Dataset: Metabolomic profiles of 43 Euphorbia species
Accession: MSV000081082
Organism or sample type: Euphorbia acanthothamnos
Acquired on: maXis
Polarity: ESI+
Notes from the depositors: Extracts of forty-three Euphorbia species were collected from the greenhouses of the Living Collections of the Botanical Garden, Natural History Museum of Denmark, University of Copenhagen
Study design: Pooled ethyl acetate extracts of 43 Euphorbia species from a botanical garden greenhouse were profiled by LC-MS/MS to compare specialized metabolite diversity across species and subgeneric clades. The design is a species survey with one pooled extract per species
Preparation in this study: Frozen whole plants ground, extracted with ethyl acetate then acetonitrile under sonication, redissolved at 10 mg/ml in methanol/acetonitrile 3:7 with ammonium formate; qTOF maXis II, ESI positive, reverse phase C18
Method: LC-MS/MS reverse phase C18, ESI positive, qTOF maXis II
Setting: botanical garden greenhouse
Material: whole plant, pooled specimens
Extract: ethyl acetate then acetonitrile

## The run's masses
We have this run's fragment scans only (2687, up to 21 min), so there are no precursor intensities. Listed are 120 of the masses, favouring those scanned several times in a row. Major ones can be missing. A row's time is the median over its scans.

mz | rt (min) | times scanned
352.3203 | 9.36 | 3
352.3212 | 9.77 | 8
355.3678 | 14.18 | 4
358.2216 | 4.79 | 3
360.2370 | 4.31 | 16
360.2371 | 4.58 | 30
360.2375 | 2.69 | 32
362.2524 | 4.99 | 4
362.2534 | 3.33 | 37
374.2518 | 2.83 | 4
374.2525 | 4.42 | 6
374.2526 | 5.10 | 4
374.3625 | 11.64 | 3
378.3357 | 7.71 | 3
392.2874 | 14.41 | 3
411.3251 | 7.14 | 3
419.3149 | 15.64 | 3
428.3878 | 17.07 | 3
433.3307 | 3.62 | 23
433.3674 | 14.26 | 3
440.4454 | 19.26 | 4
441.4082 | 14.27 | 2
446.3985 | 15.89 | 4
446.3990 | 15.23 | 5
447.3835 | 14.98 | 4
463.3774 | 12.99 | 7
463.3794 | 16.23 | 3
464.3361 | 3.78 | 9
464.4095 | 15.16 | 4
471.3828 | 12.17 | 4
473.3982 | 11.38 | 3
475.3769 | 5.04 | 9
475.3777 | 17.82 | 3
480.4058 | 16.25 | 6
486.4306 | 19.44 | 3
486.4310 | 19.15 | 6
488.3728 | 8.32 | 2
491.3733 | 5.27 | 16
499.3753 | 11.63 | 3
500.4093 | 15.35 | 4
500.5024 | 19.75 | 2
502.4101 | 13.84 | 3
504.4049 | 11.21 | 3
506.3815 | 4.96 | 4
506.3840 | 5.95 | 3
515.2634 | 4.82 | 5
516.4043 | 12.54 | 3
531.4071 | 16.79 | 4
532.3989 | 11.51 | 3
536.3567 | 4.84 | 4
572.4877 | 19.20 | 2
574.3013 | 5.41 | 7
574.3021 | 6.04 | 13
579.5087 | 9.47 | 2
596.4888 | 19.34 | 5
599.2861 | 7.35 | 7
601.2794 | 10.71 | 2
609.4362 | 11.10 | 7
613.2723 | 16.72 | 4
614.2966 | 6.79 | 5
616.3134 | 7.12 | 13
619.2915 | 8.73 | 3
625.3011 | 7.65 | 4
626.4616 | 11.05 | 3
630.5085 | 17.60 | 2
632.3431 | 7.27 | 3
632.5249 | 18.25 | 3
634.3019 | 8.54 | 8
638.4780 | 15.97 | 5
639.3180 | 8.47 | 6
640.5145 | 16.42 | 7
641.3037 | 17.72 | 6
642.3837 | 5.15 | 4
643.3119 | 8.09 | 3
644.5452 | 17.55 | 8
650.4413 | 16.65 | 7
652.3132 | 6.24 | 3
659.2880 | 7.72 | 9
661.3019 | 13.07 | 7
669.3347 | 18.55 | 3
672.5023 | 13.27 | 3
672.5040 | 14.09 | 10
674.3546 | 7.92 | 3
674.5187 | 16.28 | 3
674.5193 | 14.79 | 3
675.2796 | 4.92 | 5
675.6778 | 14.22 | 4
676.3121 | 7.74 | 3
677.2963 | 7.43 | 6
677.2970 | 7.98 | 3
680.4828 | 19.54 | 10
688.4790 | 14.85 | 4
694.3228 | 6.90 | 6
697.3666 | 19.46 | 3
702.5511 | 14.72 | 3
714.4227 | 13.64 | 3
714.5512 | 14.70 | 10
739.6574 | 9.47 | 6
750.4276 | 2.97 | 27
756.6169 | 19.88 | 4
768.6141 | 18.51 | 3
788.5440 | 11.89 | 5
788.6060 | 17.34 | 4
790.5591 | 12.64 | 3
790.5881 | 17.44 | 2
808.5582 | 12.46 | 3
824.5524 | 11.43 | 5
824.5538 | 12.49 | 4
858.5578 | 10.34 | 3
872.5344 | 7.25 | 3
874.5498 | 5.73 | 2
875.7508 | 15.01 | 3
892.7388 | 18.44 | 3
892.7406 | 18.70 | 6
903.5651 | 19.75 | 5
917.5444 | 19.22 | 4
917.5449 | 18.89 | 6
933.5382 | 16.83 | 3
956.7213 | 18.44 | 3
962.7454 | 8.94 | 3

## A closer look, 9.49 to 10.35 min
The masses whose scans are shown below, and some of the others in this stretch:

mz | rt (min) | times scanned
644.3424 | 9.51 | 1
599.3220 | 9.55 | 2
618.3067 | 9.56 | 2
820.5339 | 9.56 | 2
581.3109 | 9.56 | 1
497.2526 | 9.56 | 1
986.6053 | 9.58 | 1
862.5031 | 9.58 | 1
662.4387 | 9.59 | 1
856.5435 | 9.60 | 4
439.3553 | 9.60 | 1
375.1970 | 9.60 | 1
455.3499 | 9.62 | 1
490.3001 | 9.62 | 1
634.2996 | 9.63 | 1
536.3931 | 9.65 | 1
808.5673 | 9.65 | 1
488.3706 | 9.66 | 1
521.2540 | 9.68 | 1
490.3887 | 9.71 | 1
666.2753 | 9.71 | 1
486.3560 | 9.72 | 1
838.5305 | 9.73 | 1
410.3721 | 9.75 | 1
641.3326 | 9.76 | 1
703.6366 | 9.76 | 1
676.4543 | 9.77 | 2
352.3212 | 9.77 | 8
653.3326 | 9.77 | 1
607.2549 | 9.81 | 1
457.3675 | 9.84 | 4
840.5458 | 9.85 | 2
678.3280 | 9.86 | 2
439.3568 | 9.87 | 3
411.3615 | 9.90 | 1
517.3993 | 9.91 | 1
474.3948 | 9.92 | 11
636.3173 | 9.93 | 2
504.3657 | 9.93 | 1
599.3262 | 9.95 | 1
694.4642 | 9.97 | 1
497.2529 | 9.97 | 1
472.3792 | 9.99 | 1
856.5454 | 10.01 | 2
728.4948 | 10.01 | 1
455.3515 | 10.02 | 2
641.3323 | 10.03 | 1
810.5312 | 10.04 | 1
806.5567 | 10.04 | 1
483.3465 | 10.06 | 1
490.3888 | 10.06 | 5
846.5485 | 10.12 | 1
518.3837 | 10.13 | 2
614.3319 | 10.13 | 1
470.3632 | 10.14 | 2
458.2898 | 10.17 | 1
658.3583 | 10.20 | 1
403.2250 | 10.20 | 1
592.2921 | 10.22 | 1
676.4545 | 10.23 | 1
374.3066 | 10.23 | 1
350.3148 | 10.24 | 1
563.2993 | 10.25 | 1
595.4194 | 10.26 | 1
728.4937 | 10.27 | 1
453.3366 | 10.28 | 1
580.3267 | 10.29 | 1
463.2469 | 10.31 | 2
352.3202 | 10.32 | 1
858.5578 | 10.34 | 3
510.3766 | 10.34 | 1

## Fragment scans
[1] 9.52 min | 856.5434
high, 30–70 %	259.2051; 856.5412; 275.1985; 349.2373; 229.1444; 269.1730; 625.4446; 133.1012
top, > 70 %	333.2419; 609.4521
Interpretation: Unknown.

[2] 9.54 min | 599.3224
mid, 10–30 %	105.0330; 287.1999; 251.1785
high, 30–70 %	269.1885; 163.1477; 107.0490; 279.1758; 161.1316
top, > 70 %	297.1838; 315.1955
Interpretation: By mass alone: 163.1477 C12H19+, 107.0490 C7H7O+.

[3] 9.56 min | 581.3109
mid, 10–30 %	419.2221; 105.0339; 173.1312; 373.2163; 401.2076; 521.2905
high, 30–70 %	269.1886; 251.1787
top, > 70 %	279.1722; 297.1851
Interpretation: By mass alone: 173.1312 C13H17+.

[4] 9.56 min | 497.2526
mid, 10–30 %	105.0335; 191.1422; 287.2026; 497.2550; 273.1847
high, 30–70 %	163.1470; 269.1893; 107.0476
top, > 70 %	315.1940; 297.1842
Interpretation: Ion formula C29H37O7+; adduct and structure open. (p = 1.00).
Peaks: 105.0335: C7H5O+ | 107.0476: C7H7O+ | 163.1470: C12H19+ | 191.1422: C13H19O+ | 269.1893: C19H25O+ | 297.1842: C20H25O2+ | 315.1940: C20H27O3+ | 497.2550: precursor

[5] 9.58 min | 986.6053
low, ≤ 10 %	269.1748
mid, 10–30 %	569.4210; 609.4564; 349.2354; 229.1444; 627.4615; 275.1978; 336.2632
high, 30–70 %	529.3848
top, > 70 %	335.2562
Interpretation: Ion formula probably C51H88NO17+. (p = 0.64).
Peaks: 229.1444: C15H19NO+• | 275.1978: C18H27O2+ | 335.2562: C21H35O3+ | 336.2632: C21H36O3+• | 349.2354: C21H33O4+ | 569.4210: C29H61O10+ | 609.4564: C35H63NO7+• | 627.4615: C32H67O11+

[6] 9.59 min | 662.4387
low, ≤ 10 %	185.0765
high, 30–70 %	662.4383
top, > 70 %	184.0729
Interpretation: Likely the lipid PS O-28:2 (C34H64NO9P, [M+H]+). (p = 0.74).
Peaks: 184.0729: C5H15NO4P+ | 662.4383: precursor

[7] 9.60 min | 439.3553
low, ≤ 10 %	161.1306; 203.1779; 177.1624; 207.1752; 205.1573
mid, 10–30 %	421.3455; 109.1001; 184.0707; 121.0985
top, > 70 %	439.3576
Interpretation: By mass alone: 109.1001 C8H13+.

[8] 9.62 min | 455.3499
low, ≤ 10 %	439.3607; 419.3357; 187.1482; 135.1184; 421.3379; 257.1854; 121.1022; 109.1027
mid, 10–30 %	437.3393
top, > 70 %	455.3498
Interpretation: Ion formula probably C30H47O3+.

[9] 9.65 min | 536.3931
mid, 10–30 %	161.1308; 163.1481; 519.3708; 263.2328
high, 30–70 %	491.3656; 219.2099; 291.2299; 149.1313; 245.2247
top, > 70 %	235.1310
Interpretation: Ion formula probably C31H54NO6+. (p = 0.78).
Peaks: 149.1313: C11H17+ | 219.2099: C16H27+ | 235.1310: C14H19O3+ | 245.2247: C18H29+ | 291.2299: C19H31O2+
Chance of each structure for C31H50O6 [M+NH4]+: CC(=O)OC1CC2(C)C(CC(O)C3C4(C)CCC(O)C(C)C4CCC32C)C1C(CCC=C(C)C)C(=O)O 15% | not listed 85%

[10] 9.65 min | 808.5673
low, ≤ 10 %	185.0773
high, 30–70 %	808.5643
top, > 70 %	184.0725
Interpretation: Ion formula probably C42H83NO11P+. (p = 0.77). Class: Glycerophospholipids.
Peaks: 184.0725: C5H15NO4P+ | 808.5643: precursor

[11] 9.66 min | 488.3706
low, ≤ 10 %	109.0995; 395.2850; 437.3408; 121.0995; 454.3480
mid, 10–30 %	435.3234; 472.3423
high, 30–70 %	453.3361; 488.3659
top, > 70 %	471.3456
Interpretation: Ion formula probably C30H50NO4+. The call may need more than this one scan. (p = 0.64).
Peaks: 109.0995: C8H13+ | 435.3234: C30H43O2+ loss of 2 H2O + NH3 | 471.3456: C30H47O4+ loss of NH3 | 488.3659: precursor

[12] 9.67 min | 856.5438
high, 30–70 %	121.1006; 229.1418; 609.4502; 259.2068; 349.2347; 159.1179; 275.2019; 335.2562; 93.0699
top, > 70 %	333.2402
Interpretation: By mass alone: 93.0699 C7H9+.

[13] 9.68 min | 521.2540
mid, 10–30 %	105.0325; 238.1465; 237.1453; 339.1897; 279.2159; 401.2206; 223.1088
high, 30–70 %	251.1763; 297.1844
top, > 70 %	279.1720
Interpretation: Unknown.

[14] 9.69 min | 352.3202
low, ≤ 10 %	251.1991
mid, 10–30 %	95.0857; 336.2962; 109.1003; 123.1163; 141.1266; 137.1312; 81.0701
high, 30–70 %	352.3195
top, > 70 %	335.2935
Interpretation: Ion formula C22H42NO2+; adduct and structure open. (p = 0.99).
Peaks: 81.0701: C6H9+ | 95.0857: C7H11+ | 109.1003: C8H13+ | 123.1163: C9H15+ | 137.1312: C10H17+ | 141.1266: C9H17O+ | 251.1991: C16H27O2+ | 335.2935: C22H39O2+ loss of NH3 | 352.3195: precursor

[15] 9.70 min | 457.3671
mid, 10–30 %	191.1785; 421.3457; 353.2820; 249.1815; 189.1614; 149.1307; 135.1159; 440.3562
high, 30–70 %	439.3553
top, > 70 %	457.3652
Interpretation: Ion C30H49O3+, likely [M+H]+ of C30H48O3; structure open. (p = 0.84).
Peaks: 135.1159: C10H15+ | 149.1307: C11H17+ | 191.1785: C14H23+ | 353.2820: C25H37O+ | 421.3457: C30H45O+ loss of 2 H2O | 439.3553: C30H47O2+ loss of H2O | 457.3652: precursor

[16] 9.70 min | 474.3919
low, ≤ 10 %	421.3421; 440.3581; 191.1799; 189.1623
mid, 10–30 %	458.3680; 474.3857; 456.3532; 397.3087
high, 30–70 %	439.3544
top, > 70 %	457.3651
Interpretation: Ranked ion formulas (unconfirmed): C30H52NO3+, score 0.69. Under C30H52NO3+: assigned ions: 457.3651 C30H49O3+, 439.3544 C30H47O2+, 421.3421 C30H45O+, 397.3087 C27H41O2+, 189.1623 C14H21+.

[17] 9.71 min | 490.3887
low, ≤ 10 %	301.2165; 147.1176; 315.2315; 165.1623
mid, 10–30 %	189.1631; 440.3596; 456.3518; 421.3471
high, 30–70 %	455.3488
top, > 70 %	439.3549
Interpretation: Ion C30H52NO4+, likely [M+NH4]+ of C30H48O4; structure open.

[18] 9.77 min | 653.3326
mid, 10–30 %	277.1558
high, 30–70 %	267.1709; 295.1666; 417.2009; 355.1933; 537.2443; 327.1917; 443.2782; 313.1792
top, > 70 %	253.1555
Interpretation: No annotation.

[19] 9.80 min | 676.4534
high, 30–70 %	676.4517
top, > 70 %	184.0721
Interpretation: Ion C35H67NO9P+, likely [M+H]+ of C35H66NO9P; structure open. (p = 0.87). Class: Glycerophospholipids.
Peaks: 184.0721: C5H15NO4P+ | 676.4517: precursor

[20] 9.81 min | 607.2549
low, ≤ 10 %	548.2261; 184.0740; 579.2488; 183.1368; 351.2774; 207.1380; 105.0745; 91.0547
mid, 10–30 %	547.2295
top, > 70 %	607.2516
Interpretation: Ion formula probably C35H35N4O6+. (p = 0.54).
Peaks: 183.1368: C11H19O2+ | 547.2295: C33H31N4O4+ loss of C2H4O2 | 548.2261: C34H32N2O5+• | 607.2516: precursor

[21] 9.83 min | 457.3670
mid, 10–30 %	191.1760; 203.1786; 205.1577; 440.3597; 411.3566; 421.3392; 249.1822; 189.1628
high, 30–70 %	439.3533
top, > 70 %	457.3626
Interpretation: Ion formula C30H49O3+; adduct and structure open. Another ion of the same compound would help confirm this. (p = 0.98).
Peaks: 189.1628: C14H21+ | 203.1786: C15H23+ | 205.1577: C14H21O+ | 249.1822: C16H25O2+ | 439.3533: C30H47O2+ loss of H2O | 457.3626: precursor

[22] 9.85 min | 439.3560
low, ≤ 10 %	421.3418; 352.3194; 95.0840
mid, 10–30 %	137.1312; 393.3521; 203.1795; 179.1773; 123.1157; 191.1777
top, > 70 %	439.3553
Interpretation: Ion formula C30H47O2+; adduct and structure open. A better scan would help confirm this.

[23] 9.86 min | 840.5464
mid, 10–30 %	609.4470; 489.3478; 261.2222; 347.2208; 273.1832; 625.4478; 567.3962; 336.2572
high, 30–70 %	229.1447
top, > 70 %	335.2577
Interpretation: Ion formula probably C45H78NO13+. (p = 0.56).
Peaks: 229.1447: C15H19NO+• | 273.1832: C18H25O2+ | 335.2577: C24H33N+• | 347.2208: C21H31O4+ | 625.4478: C32H65O11+

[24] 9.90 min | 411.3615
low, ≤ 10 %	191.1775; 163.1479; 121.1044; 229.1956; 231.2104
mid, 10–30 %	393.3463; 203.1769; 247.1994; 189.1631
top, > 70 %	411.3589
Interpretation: Ion formula probably C29H47O+. The call may need more than this one scan.

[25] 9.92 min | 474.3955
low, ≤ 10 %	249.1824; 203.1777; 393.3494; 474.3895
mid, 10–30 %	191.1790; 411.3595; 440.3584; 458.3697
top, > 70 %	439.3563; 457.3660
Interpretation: Ion C30H52NO3+, likely [M+NH4]+ of C30H48O3; structure open.

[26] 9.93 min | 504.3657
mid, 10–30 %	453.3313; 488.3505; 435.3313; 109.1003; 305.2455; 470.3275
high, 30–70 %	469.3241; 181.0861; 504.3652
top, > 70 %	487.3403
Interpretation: By mass alone: 109.1003 C8H13+.

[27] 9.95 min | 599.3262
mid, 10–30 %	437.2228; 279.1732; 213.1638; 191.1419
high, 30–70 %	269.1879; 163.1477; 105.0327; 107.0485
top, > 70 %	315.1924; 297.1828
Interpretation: By mass alone: 163.1477 C12H19+, 107.0485 C7H7O+.

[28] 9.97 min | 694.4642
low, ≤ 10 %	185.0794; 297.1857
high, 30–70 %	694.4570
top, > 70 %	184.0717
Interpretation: Ion formula C35H69NO10P+; adduct and structure open. (p = 0.99). Class: Glycerophospholipids.
Peaks: 184.0717: C5H15NO4P+ | 185.0794: C9H13O4+ | 694.4570: precursor

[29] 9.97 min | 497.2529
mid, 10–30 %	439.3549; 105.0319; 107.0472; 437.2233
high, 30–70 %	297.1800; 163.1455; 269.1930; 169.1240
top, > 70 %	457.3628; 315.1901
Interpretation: Not annotated.

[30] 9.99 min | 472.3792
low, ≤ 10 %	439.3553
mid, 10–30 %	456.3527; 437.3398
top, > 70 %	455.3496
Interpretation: Ion C30H50NO3+, likely [M+NH4]+ of C30H46O3; structure open. (p = 0.95).
Peaks: 437.3398: C30H45O2+ loss of H2O + NH3 | 455.3496: C30H47O3+ loss of NH3

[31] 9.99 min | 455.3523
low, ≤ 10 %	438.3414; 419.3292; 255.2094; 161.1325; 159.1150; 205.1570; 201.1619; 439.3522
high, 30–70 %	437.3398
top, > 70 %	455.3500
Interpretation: Ion C30H47O3+, likely [M+H]+ of C30H46O3; structure open. (p = 0.79).
Peaks: 159.1150: C12H15+ | 201.1619: C15H21+ | 205.1570: C14H21O+ | 255.2094: C19H27+ | 419.3292: C30H43O+ loss of 2 H2O | 437.3398: C30H45O2+ loss of H2O | 455.3500: precursor

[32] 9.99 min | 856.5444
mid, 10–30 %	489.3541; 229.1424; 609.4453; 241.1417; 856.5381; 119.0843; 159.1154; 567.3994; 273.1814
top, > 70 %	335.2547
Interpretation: By mass alone: 159.1154 C12H15+, 119.0843 C9H11+.

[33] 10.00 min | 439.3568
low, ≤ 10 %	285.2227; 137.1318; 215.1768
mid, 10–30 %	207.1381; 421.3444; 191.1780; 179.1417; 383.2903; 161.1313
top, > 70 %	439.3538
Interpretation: Ion formula C30H47O2+; adduct and structure open. (p = 1.00).
Peaks: 137.1318: C10H17+ | 179.1417: C12H19O+ | 191.1780: C14H23+ | 383.2903: C26H39O2+ loss of C4H8 | 421.3444: C30H45O+ loss of H2O | 439.3538: precursor

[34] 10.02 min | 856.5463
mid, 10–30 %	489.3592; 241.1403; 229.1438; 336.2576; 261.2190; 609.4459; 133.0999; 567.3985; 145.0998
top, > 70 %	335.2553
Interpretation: By mass alone: 145.0998 C11H13+, 133.0999 C10H13+.

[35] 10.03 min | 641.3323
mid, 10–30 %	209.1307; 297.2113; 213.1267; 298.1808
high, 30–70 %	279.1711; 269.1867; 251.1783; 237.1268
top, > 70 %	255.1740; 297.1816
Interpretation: Not annotated.

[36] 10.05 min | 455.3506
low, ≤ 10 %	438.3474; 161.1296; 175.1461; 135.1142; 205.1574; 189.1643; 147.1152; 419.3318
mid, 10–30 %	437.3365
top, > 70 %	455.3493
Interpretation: Ion formula C30H47O3+; adduct and structure open.

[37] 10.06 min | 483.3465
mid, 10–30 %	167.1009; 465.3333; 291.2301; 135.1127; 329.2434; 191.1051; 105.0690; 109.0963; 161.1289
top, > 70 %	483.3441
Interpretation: Ion formula C31H47O4+; adduct and structure open.

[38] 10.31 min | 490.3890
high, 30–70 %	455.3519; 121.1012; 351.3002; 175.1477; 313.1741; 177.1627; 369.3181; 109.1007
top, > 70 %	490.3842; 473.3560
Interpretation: Ion formula probably C30H52NO4+.

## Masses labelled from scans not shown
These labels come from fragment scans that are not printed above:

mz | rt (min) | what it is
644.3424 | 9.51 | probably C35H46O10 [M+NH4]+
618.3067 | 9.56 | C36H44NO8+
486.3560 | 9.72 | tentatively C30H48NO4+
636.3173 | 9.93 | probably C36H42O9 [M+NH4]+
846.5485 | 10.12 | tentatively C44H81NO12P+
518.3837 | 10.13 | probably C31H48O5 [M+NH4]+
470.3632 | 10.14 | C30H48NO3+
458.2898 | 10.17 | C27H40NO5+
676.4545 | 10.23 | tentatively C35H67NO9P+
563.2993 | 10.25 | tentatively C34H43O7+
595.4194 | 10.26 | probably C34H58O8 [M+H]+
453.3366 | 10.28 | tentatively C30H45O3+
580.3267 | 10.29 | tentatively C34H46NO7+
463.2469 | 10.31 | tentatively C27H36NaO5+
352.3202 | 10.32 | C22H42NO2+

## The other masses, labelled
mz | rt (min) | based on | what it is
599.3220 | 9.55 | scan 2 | unlabelled
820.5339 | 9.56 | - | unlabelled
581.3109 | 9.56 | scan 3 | unlabelled
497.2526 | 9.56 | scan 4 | C29H37O7+
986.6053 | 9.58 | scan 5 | tentatively C51H88NO17+
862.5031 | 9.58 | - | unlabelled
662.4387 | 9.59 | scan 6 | likely PS O-28:2, C34H64NO9P [M+H]+
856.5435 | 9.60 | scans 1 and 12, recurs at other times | unlabelled (perhaps background, or a peak's tail)
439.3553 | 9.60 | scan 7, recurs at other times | unlabelled (perhaps background, or a peak's tail)
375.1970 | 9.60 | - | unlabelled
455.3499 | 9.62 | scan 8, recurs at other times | tentatively C30H47O3+ (perhaps background, or a peak's tail)
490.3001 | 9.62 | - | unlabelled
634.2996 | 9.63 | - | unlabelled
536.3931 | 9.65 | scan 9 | tentatively C31H54NO6+
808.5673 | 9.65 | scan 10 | tentatively C42H83NO11P+
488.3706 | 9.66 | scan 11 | tentatively C30H50NO4+
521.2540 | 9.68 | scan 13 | unlabelled
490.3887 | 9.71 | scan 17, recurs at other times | probably C30H48O4 [M+NH4]+ (perhaps background, or a peak's tail)
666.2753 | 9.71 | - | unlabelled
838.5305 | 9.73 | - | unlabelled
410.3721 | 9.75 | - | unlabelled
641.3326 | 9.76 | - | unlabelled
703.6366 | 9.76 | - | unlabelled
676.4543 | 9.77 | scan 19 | probably C35H66NO9P [M+H]+
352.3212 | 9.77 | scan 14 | C22H42NO2+
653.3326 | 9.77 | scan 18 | unlabelled
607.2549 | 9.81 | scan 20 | tentatively C35H35N4O6+
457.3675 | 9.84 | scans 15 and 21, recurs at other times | probably C30H48O3 [M+H]+ (perhaps background, or a peak's tail)
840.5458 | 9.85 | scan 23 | tentatively C45H78NO13+
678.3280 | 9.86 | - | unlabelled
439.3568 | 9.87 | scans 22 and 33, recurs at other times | probably C30H47O2+ (perhaps background, or a peak's tail)
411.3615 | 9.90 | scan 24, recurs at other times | tentatively C29H47O+ (perhaps background, or a peak's tail)
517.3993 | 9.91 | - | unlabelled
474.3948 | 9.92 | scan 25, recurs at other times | probably C30H48O3 [M+NH4]+ (perhaps background, or a peak's tail)
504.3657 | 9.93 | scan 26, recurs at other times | unlabelled (perhaps background, or a peak's tail)
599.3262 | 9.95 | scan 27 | unlabelled
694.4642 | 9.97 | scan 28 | C35H69NO10P+
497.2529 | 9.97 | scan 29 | unlabelled
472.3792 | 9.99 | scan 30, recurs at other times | probably C30H46O3 [M+NH4]+ (perhaps background, or a peak's tail)
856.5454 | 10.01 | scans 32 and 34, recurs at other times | unlabelled (perhaps background, or a peak's tail)
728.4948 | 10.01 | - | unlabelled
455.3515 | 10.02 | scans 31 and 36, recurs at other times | probably C30H46O3 [M+H]+ (perhaps background, or a peak's tail)
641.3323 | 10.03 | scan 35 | unlabelled
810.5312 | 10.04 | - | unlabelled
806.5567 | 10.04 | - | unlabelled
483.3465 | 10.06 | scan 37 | probably C31H47O4+
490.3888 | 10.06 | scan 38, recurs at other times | tentatively C30H52NO4+ (perhaps background, or a peak's tail)
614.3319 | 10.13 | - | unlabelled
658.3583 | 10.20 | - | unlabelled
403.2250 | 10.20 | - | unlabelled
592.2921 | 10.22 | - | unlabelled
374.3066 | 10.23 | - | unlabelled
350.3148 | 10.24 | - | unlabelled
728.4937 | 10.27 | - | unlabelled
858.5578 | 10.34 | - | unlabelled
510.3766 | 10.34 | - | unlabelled